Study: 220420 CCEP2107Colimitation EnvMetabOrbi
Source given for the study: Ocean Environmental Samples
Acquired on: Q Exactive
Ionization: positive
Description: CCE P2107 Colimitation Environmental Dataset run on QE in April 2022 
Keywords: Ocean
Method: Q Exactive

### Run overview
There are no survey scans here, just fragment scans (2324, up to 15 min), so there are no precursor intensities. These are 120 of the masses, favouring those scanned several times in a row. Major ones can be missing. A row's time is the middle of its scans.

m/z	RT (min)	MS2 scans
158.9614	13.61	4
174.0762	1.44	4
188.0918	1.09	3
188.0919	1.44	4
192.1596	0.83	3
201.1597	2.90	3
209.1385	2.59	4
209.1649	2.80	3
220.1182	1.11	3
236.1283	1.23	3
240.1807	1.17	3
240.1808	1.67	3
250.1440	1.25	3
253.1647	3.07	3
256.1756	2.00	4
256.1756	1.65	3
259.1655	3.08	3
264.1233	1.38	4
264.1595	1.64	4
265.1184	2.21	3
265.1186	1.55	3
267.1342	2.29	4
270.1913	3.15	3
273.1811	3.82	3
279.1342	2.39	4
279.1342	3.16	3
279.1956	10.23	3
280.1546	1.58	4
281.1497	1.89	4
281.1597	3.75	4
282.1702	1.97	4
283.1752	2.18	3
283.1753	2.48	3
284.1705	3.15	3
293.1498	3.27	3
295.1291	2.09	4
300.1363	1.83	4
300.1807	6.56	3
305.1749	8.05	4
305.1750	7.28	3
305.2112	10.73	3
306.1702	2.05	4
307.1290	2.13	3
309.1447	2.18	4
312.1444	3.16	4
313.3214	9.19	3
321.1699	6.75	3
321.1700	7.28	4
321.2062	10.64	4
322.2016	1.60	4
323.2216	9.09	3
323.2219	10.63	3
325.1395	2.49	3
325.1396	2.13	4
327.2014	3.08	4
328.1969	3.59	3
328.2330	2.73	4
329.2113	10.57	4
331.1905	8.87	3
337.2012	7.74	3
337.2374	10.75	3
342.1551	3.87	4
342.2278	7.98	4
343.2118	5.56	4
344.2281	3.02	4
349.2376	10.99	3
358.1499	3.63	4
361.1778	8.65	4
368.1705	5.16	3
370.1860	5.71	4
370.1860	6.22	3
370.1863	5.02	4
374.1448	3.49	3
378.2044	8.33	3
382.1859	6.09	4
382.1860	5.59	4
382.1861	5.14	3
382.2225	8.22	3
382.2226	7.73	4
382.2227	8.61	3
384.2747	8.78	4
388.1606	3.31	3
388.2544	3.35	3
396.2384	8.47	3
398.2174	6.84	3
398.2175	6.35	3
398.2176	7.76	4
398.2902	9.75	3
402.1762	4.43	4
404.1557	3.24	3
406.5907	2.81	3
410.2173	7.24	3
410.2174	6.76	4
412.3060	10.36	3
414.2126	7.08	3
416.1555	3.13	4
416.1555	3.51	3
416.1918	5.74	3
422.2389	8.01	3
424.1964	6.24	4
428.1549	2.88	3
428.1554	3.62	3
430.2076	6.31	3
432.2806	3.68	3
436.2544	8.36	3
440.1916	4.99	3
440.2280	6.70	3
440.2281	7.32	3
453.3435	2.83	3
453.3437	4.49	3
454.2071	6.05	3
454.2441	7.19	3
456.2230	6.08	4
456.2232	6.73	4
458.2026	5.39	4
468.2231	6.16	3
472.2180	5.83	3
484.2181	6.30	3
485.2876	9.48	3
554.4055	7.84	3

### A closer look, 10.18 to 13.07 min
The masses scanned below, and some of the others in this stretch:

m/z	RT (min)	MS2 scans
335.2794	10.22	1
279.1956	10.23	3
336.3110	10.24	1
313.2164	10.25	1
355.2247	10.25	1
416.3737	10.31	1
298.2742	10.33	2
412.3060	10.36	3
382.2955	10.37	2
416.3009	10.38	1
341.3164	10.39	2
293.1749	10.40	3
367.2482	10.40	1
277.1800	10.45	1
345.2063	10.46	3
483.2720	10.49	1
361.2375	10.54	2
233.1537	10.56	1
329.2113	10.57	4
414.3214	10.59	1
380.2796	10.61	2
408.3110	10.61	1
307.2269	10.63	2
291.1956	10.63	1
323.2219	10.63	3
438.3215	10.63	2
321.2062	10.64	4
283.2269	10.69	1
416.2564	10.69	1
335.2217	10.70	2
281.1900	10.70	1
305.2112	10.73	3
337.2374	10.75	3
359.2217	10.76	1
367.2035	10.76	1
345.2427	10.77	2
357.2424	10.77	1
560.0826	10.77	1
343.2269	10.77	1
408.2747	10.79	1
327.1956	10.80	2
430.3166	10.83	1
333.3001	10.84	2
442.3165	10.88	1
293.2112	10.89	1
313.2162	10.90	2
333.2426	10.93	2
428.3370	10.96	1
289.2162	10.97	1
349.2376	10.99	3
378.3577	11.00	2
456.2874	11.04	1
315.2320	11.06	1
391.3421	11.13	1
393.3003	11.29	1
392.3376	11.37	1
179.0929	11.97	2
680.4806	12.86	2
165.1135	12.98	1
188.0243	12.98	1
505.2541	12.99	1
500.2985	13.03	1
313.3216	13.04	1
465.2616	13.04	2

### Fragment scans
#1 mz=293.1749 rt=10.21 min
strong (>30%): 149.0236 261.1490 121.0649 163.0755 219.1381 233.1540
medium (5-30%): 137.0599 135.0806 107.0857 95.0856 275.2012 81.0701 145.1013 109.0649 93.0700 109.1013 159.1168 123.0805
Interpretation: C17H25O4+; most likely C17H24O4 as [M+H]+. No structure assigned.
Assigned peaks: m/z 81.0701 C6H9+; m/z 93.0700 C7H9+; m/z 95.0856 C7H11+; m/z 107.0857 C8H11+; m/z 109.0649 C7H9O+; m/z 109.1013 C8H13+; m/z 121.0649 C8H9O+; m/z 123.0805 C8H11O+; m/z 135.0806 C9H11O+; m/z 137.0599 C8H9O2+; m/z 145.1013 C11H13+; m/z 149.0236 C8H5O3+; m/z 159.1168 C12H15+; m/z 163.0755 C10H11O2+; m/z 219.1381 C14H19O2+ (loss of C3H6O2); m/z 233.1540 C15H21O2+ (loss of C2H4O2); m/z 261.1490 C16H21O3+ (loss of CH4O)

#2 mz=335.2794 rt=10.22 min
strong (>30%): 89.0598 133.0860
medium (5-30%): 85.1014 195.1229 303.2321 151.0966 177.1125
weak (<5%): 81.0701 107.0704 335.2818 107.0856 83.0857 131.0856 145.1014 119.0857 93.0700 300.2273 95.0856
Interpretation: C18H39O5+; most likely C18H38O5 as [M+H]+. No structure assigned. Likely class: Organooxygen compounds.
Assigned peaks: m/z 81.0701 C6H9+; m/z 85.1014 C6H13+; m/z 107.0704 C4H11O3+; m/z 151.0966 C6H15O4+; m/z 195.1229 C8H19O5+; m/z 335.2818 C18H39O5+ precursor

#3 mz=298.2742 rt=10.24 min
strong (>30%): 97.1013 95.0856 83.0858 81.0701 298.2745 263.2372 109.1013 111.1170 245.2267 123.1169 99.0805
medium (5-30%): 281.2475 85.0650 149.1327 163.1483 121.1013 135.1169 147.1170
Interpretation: Ion formula C18H36NO2+; adduct and structure open. Likely class: Fatty Acyls.
Assigned peaks: m/z 81.0701 C6H9+; m/z 83.0858 C6H11+; m/z 85.0650 C5H9O+; m/z 95.0856 C7H11+; m/z 97.1013 C7H13+; m/z 99.0805 C6H11O+; m/z 109.1013 C8H13+; m/z 111.1170 C8H15+; m/z 121.1013 C9H13+; m/z 123.1169 C9H15+; m/z 135.1169 C10H15+; m/z 147.1170 C11H15+; m/z 149.1327 C11H17+; m/z 163.1483 C12H19+; m/z 245.2267 C18H29+ (loss of 2 H2O + NH3); m/z 263.2372 C18H31O+ (loss of H2O + NH3); m/z 281.2475 C18H33O2+ (loss of NH3); m/z 298.2745 C18H36NO2+ precursor

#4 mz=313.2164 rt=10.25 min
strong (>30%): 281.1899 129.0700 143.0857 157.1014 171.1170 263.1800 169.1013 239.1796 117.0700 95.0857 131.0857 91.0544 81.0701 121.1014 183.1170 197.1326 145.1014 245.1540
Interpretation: Ion formula C21H29O2+; adduct and structure open.
Assigned peaks: m/z 81.0701 C6H9+; m/z 91.0544 C7H7+; m/z 95.0857 C7H11+; m/z 117.0700 C9H9+; m/z 121.1014 C9H13+; m/z 129.0700 C10H9+; m/z 131.0857 C10H11+; m/z 143.0857 C11H11+; m/z 145.1014 C11H13+; m/z 157.1014 C12H13+; m/z 169.1013 C13H13+; m/z 171.1170 C13H15+; m/z 183.1170 C14H15+; m/z 197.1326 C15H17+; m/z 239.1796 C18H23+ (loss of C3H6O2); m/z 245.1540 C16H21O2+ (loss of C5H8); m/z 263.1800 C20H23+; m/z 281.1899 C20H25O+ (loss of CH4O)

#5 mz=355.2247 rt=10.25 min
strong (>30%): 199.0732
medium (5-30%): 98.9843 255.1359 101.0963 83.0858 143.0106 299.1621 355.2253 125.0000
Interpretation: C16H36O6P+; most likely C16H35O6P as [M+H]+. No structure assigned. Likely class: Organic phosphoric acids and derivatives.
Possible structures for C16H35O6P [M+H]+ (probability): CCCCOCCOP(=O)(OCCCC)OCCOCCCC (in silico): 22%; none of these: 78%
Assigned peaks: m/z 83.0858 C6H11+; m/z 98.9843 H4O4P+; m/z 101.0963 C6H13O+; m/z 125.0000 C2H6O4P+; m/z 143.0106 C2H8O5P+; m/z 199.0732 C6H16O5P+; m/z 255.1359 C10H24O5P+; m/z 299.1621 C12H28O6P+ (loss of C4H8); m/z 355.2253 C16H36O6P+ precursor

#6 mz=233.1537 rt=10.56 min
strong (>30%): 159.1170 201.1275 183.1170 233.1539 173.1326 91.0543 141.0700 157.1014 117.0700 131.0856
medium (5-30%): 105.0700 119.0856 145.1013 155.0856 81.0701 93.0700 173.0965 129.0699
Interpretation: Ion formula C15H21O2+; adduct and structure open.
Assigned peaks: m/z 81.0701 C6H9+; m/z 91.0543 C7H7+; m/z 93.0700 C7H9+; m/z 105.0700 C8H9+; m/z 117.0700 C9H9+; m/z 119.0856 C9H11+; m/z 129.0699 C10H9+; m/z 131.0856 C10H11+; m/z 145.1013 C11H13+ (loss of C4H8O2); m/z 155.0856 C12H11+; m/z 157.1014 C12H13+ (loss of C3H8O2); m/z 159.1170 C12H15+ (loss of C3H6O2); m/z 173.0965 C12H13O+ (loss of C3H8O); m/z 173.1326 C13H17+ (loss of C2H4O2); m/z 183.1170 C14H15+; m/z 201.1275 C14H17O+ (loss of CH4O); m/z 233.1539 C15H21O2+ precursor

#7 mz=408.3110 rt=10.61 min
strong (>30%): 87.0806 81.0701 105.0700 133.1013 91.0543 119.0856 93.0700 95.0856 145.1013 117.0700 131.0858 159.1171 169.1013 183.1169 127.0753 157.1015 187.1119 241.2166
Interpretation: Ion formula C24H42NO4+; adduct and structure open.
Assigned peaks: m/z 81.0701 C6H9+; m/z 87.0806 C5H11O+; m/z 91.0543 C7H7+; m/z 93.0700 C7H9+; m/z 95.0856 C7H11+; m/z 105.0700 C8H9+; m/z 117.0700 C9H9+; m/z 119.0856 C9H11+; m/z 127.0753 C7H11O2+; m/z 131.0858 C10H11+; m/z 145.1013 C11H13+; m/z 157.1015 C12H13+; m/z 159.1171 C12H15+; m/z 169.1013 C13H13+; m/z 183.1169 C14H15+; m/z 187.1119 C13H15O+; m/z 241.2166 C15H29O2+

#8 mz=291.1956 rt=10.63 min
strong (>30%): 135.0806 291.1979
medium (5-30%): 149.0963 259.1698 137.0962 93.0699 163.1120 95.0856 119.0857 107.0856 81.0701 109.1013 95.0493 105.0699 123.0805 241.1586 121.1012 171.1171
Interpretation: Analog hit: FA 18:3;O | [M+H-H2O]+ | delta +13.9793 | +O -H2. Ion formula C18H27O3+. The formula is firmer than the structure.
Assigned peaks: m/z 81.0701 C6H9+; m/z 93.0699 C7H9+; m/z 95.0493 C6H7O+; m/z 95.0856 C7H11+; m/z 105.0699 C8H9+; m/z 107.0856 C8H11+; m/z 109.1013 C8H13+; m/z 119.0857 C9H11+; m/z 121.1012 C9H13+; m/z 123.0805 C8H11O+; m/z 135.0806 C9H11O+; m/z 137.0962 C9H13O+; m/z 149.0963 C10H13O+; m/z 163.1120 C11H15O+; m/z 171.1171 C13H15+; m/z 291.1979 C18H27O3+ precursor

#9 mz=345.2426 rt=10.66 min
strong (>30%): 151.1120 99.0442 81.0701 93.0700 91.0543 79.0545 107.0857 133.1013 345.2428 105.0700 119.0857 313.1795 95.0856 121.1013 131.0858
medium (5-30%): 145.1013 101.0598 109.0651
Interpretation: Ion formula C22H33O3+; adduct and structure open.
Assigned peaks: m/z 79.0545 C6H7+; m/z 81.0701 C6H9+; m/z 91.0543 C7H7+; m/z 93.0700 C7H9+; m/z 95.0856 C7H11+; m/z 99.0442 C5H7O2+; m/z 101.0598 C5H9O2+; m/z 105.0700 C8H9+; m/z 107.0857 C8H11+; m/z 109.0651 C7H9O+; m/z 119.0857 C9H11+; m/z 121.1013 C9H13+; m/z 131.0858 C10H11+; m/z 145.1013 C11H13+; m/z 151.1120 C10H15O+; m/z 345.2428 C22H33O3+ precursor

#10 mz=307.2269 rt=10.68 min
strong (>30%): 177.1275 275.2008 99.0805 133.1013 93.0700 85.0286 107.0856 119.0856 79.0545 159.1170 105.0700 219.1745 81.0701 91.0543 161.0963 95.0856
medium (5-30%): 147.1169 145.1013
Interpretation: Ion formula C19H31O3+; adduct and structure open.
Assigned peaks: m/z 79.0545 C6H7+; m/z 81.0701 C6H9+; m/z 85.0286 C4H5O2+; m/z 91.0543 C7H7+; m/z 93.0700 C7H9+; m/z 95.0856 C7H11+; m/z 99.0805 C6H11O+; m/z 105.0700 C8H9+; m/z 107.0856 C8H11+; m/z 119.0856 C9H11+; m/z 145.1013 C11H13+; m/z 147.1169 C11H15+; m/z 159.1170 C12H15+; m/z 161.0963 C11H13O+; m/z 177.1275 C12H17O+; m/z 219.1745 C15H23O+ (loss of C4H8O2); m/z 275.2008 C18H27O2+ (loss of CH4O)

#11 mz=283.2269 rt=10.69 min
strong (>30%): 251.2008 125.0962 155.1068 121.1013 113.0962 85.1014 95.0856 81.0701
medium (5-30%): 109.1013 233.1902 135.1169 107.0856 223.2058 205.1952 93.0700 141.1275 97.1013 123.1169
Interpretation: Ion formula C17H31O3+; adduct and structure open. Likely class: Fatty Acyls.
Assigned peaks: m/z 81.0701 C6H9+; m/z 85.1014 C6H13+; m/z 93.0700 C7H9+; m/z 95.0856 C7H11+; m/z 97.1013 C7H13+; m/z 107.0856 C8H11+; m/z 109.1013 C8H13+; m/z 113.0962 C7H13O+; m/z 121.1013 C9H13+; m/z 123.1169 C9H15+; m/z 125.0962 C8H13O+; m/z 135.1169 C10H15+; m/z 141.1275 C9H17O+; m/z 155.1068 C9H15O2+; m/z 205.1952 C15H25+ (loss of C2H6O3); m/z 223.2058 C15H27O+ (loss of C2H4O2); m/z 233.1902 C16H25O+; m/z 251.2008 C16H27O2+ (loss of CH4O)

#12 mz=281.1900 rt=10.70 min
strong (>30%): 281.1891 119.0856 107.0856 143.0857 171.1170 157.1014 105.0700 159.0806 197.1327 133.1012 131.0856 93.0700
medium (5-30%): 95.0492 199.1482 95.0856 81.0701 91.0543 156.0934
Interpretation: Ion formula C20H25O+; adduct and structure open.
Assigned peaks: m/z 81.0701 C6H9+; m/z 91.0543 C7H7+; m/z 93.0700 C7H9+; m/z 95.0492 C6H7O+; m/z 95.0856 C7H11+; m/z 105.0700 C8H9+; m/z 107.0856 C8H11+; m/z 119.0856 C9H11+; m/z 131.0856 C10H11+; m/z 143.0857 C11H11+; m/z 156.0934 C12H12+•; m/z 157.1014 C12H13+; m/z 159.0806 C11H11O+; m/z 171.1170 C13H15+; m/z 197.1327 C15H17+ (loss of C5H8O); m/z 199.1482 C15H19+ (loss of C5H6O); m/z 281.1891 C20H25O+ precursor

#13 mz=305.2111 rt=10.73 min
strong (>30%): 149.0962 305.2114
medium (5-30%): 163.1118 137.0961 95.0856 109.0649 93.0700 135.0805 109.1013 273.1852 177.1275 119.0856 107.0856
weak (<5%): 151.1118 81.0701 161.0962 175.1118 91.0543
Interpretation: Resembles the [M+H-H2O]+ spectrum of FA 18:3;O (m/z 277.2162); the precursor differs by +CO. That gives C19H29O3+. The scaffold is a hypothesis.
Assigned peaks: m/z 81.0701 C6H9+; m/z 91.0543 C7H7+; m/z 93.0700 C7H9+; m/z 95.0856 C7H11+; m/z 107.0856 C8H11+; m/z 109.0649 C7H9O+; m/z 109.1013 C8H13+; m/z 119.0856 C9H11+; m/z 135.0805 C9H11O+; m/z 137.0961 C9H13O+; m/z 149.0962 C10H13O+; m/z 151.1118 C10H15O+; m/z 161.0962 C11H13O+; m/z 163.1118 C11H15O+; m/z 175.1118 C12H15O+; m/z 177.1275 C12H17O+; m/z 305.2114 C19H29O3+ precursor

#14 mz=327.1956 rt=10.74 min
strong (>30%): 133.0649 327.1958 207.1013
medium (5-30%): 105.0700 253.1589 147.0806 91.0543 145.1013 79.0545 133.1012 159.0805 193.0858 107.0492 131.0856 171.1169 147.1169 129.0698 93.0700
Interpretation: Ion formula C21H27O3+; adduct and structure open.
Assigned peaks: m/z 79.0545 C6H7+; m/z 91.0543 C7H7+; m/z 93.0700 C7H9+; m/z 105.0700 C8H9+; m/z 107.0492 C7H7O+; m/z 129.0698 C10H9+; m/z 131.0856 C10H11+; m/z 133.0649 C9H9O+; m/z 145.1013 C11H13+; m/z 147.0806 C10H11O+; m/z 147.1169 C11H15+; m/z 159.0805 C11H11O+; m/z 171.1169 C13H15+; m/z 193.0858 C11H13O3+; m/z 207.1013 C12H15O3+; m/z 253.1589 C18H21O+ (loss of C3H6O2); m/z 327.1958 C21H27O3+ precursor

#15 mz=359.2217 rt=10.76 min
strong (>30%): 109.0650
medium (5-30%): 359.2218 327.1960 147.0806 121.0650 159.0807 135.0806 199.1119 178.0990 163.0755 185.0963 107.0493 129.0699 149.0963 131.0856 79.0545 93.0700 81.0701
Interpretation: Ion formula C22H31O4+; adduct and structure open.
Assigned peaks: m/z 79.0545 C6H7+; m/z 81.0701 C6H9+; m/z 93.0700 C7H9+; m/z 107.0493 C7H7O+; m/z 109.0650 C7H9O+; m/z 121.0650 C8H9O+; m/z 129.0699 C10H9+; m/z 131.0856 C10H11+; m/z 135.0806 C9H11O+; m/z 147.0806 C10H11O+; m/z 149.0963 C10H13O+; m/z 159.0807 C11H11O+; m/z 163.0755 C10H11O2+; m/z 185.0963 C13H13O+; m/z 199.1119 C14H15O+; m/z 327.1960 C21H27O3+ (loss of CH4O); m/z 359.2218 C22H31O4+ precursor

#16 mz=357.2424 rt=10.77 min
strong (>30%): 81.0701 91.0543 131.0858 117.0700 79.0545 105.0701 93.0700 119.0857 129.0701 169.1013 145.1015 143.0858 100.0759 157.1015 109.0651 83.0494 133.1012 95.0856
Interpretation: Ion formula C23H33O3+; adduct and structure open.
Assigned peaks: m/z 79.0545 C6H7+; m/z 81.0701 C6H9+; m/z 83.0494 C5H7O+; m/z 91.0543 C7H7+; m/z 93.0700 C7H9+; m/z 95.0856 C7H11+; m/z 105.0701 C8H9+; m/z 109.0651 C7H9O+; m/z 117.0700 C9H9+; m/z 119.0857 C9H11+; m/z 129.0701 C10H9+; m/z 131.0858 C10H11+; m/z 143.0858 C11H11+; m/z 145.1015 C11H13+; m/z 157.1015 C12H13+; m/z 169.1013 C13H13+

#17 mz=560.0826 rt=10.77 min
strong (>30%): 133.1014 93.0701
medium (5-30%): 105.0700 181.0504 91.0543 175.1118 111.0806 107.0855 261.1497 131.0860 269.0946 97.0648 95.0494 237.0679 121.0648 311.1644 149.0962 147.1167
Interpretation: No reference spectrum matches. No formula scored well. Small ions: 149.0962 C10H13O+, 147.1167 C11H15+, 131.0860 C10H11+, 121.0648 C8H9O+, 111.0806 C7H11O+, 107.0855 C8H11+, 105.0700 C8H9+, 97.0648 C6H9O+, 95.0494 C6H7O+, 93.0701 C7H9+, 91.0543 C7H7+. Commonly read as 91.0543 (benzyl or tropylium), though other structures fit.

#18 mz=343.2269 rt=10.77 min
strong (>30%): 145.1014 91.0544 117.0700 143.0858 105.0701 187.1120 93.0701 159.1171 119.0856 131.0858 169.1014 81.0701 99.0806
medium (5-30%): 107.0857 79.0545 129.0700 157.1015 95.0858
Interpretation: Ion formula C22H31O3+; adduct and structure open.
Assigned peaks: m/z 79.0545 C6H7+; m/z 81.0701 C6H9+; m/z 91.0544 C7H7+; m/z 93.0701 C7H9+; m/z 95.0858 C7H11+; m/z 99.0806 C6H11O+; m/z 105.0701 C8H9+; m/z 107.0857 C8H11+; m/z 117.0700 C9H9+; m/z 119.0856 C9H11+; m/z 129.0700 C10H9+; m/z 131.0858 C10H11+; m/z 143.0858 C11H11+; m/z 145.1014 C11H13+; m/z 157.1015 C12H13+; m/z 159.1171 C12H15+; m/z 169.1014 C13H13+; m/z 187.1120 C13H15O+

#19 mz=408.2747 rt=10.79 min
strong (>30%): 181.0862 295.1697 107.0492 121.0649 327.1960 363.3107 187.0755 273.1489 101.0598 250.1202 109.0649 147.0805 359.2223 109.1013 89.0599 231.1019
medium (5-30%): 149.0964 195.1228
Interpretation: C23H38NO5+; most likely C23H34O5 as [M+NH4]+. No structure assigned.
Assigned peaks: m/z 101.0598 C5H9O2+; m/z 107.0492 C7H7O+; m/z 109.0649 C7H9O+; m/z 109.1013 C8H13+; m/z 121.0649 C8H9O+; m/z 147.0805 C10H11O+; m/z 149.0964 C10H13O+; m/z 181.0862 C10H13O3+; m/z 187.0755 C12H11O2+; m/z 195.1228 C8H19O5+; m/z 250.1202 C14H18O4+•; m/z 295.1697 C20H23O2+; m/z 327.1960 C21H27O3+; m/z 359.2223 C22H31O4+

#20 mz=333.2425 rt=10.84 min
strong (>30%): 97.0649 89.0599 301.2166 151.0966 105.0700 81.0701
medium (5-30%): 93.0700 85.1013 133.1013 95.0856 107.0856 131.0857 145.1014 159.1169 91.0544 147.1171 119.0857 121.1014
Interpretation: A weak lead: FA 20:5;O methyl ester, C21H32O3, [M+H]+.
Assigned peaks: m/z 81.0701 C6H9+; m/z 85.1013 C6H13+; m/z 91.0544 C7H7+; m/z 93.0700 C7H9+; m/z 95.0856 C7H11+; m/z 97.0649 C6H9O+; m/z 105.0700 C8H9+; m/z 107.0856 C8H11+; m/z 119.0857 C9H11+; m/z 121.1014 C9H13+; m/z 131.0857 C10H11+; m/z 145.1014 C11H13+; m/z 147.1171 C11H15+; m/z 159.1169 C12H15+; m/z 301.2166 C20H29O2+ (loss of CH4O)

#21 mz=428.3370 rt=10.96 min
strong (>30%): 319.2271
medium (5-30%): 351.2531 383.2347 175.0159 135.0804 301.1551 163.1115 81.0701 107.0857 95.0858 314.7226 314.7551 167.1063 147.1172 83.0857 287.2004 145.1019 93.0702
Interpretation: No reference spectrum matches. Formula candidates: C24H46NO5+ 0.41. Small ions: 163.1115 C11H15O+, 147.1172 C11H15+, 135.0804 C9H11O+, 107.0857 C8H11+, 95.0858 C7H11+, 93.0702 C7H9+, 83.0857 C6H11+, 81.0701 C6H9+.

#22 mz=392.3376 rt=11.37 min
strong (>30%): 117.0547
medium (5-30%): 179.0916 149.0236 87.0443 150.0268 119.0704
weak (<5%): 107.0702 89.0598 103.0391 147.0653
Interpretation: C21H46NO5+; most likely C21H42O5 as [M+NH4]+. No structure assigned.
Possible structures for C21H42O5 [M+NH4]+ (probability): CCCCCCCCCCCCCCOCCOCCOCC(=O)OC (in silico): 17%; none of these: 83%
Assigned peaks: m/z 87.0443 C4H7O2+; m/z 117.0547 C5H9O3+; m/z 119.0704 C5H11O3+; m/z 179.0916 C7H15O5+

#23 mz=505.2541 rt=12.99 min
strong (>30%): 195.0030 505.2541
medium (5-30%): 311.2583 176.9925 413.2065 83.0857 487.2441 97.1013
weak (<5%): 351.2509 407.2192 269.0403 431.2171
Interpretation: Lipid LPG 16:1 (C22H43O9P, [M+Na]+); chains and positions are not fixed.
Assigned peaks: m/z 83.0857 C6H11+; m/z 97.1013 C7H13+; m/z 176.9925 C3H7NaO5P+; m/z 195.0030 C3H9NaO6P+; m/z 311.2583 C19H35O3+; m/z 413.2065 C19H35NaO6P+ (loss of C3H8O3); m/z 487.2441 C22H41NaO8P+ (loss of H2O); m/z 505.2541 C22H43NaO9P+ precursor

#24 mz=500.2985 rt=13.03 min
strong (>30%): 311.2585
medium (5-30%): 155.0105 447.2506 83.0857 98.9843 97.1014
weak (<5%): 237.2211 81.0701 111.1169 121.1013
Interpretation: Elutes with scan 23, and the two masses fit one molecule, C22H43O9P, as [M+Na]+ there and [M+NH4]+ here. The ion is then C22H47NO9P+.
Assigned peaks: m/z 83.0857 C6H11+; m/z 97.1014 C7H13+; m/z 98.9843 H4O4P+; m/z 155.0105 C3H8O5P+; m/z 311.2585 C19H35O3+; m/z 447.2506 C22H40O7P+ (loss of 2 H2O + NH3)

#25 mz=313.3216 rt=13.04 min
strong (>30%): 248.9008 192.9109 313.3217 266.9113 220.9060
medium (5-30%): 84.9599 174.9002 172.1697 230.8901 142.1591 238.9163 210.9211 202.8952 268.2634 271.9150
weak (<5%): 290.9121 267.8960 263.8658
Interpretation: C19H41N2O+; most likely C19H40N2O as [M+H]+. No structure assigned. Some main peaks are unassigned, so the spectrum may be mixed.

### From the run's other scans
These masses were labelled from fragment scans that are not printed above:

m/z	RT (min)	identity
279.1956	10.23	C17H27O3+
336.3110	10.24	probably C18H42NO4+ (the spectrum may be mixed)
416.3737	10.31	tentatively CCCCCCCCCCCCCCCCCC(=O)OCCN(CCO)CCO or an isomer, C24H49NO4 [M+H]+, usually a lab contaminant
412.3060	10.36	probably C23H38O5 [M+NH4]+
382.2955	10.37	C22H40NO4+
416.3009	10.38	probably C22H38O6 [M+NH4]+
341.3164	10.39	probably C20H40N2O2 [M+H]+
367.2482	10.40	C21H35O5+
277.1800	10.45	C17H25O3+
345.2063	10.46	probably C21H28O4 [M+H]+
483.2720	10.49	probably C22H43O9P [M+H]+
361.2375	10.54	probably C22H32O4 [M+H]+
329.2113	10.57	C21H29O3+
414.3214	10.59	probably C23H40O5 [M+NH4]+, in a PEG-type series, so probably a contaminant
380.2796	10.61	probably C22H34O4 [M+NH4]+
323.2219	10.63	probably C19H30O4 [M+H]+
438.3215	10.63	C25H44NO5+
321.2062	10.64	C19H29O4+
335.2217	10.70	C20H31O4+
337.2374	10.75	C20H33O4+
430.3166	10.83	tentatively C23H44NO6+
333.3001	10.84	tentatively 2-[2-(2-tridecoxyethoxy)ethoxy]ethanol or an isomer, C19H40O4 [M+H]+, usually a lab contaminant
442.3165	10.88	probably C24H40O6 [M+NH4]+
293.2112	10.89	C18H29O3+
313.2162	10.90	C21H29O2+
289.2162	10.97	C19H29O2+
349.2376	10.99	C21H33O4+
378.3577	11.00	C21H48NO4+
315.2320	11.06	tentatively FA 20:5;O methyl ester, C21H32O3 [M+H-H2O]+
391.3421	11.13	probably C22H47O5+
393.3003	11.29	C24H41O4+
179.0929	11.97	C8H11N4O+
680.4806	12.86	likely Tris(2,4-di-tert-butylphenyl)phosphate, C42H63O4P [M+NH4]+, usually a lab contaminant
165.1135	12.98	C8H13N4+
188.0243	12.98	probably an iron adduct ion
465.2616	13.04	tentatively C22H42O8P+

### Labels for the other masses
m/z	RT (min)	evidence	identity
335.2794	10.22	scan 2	probably C18H38O5 [M+H]+
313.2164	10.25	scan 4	C21H29O2+
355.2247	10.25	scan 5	probably C16H35O6P [M+H]+
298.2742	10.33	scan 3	C18H36NO2+
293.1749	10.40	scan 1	probably C17H24O4 [M+H]+
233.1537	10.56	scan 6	C15H21O2+
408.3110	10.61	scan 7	C24H42NO4+
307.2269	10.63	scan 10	C19H31O3+
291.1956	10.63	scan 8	C18H27O3+
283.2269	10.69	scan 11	C17H31O3+
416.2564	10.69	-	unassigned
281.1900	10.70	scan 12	C20H25O+
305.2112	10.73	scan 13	C19H29O3+
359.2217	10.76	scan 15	C22H31O4+
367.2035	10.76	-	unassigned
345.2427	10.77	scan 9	C22H33O3+
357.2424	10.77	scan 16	C23H33O3+
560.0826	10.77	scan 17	unassigned
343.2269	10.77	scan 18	C22H31O3+
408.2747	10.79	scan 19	probably C23H34O5 [M+NH4]+
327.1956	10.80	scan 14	C21H27O3+
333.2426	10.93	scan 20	tentatively FA 20:5;O methyl ester, C21H32O3 [M+H]+
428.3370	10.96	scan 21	unassigned
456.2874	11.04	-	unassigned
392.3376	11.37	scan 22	probably C21H42O5 [M+NH4]+
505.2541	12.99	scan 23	LPG 16:1, C22H43O9P [M+Na]+
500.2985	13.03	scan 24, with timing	probably [M+NH4]+ of the molecule that gives 505.2541 (LPG 16:1)
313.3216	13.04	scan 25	probably C19H40N2O [M+H]+ (the spectrum may be mixed)

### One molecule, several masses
- At 12.99 min, 2 masses probably come from one molecule, LPG 16:1 (C22H43O9P): 505.2541 [M+Na]+ and 500.2985 [M+NH4]+.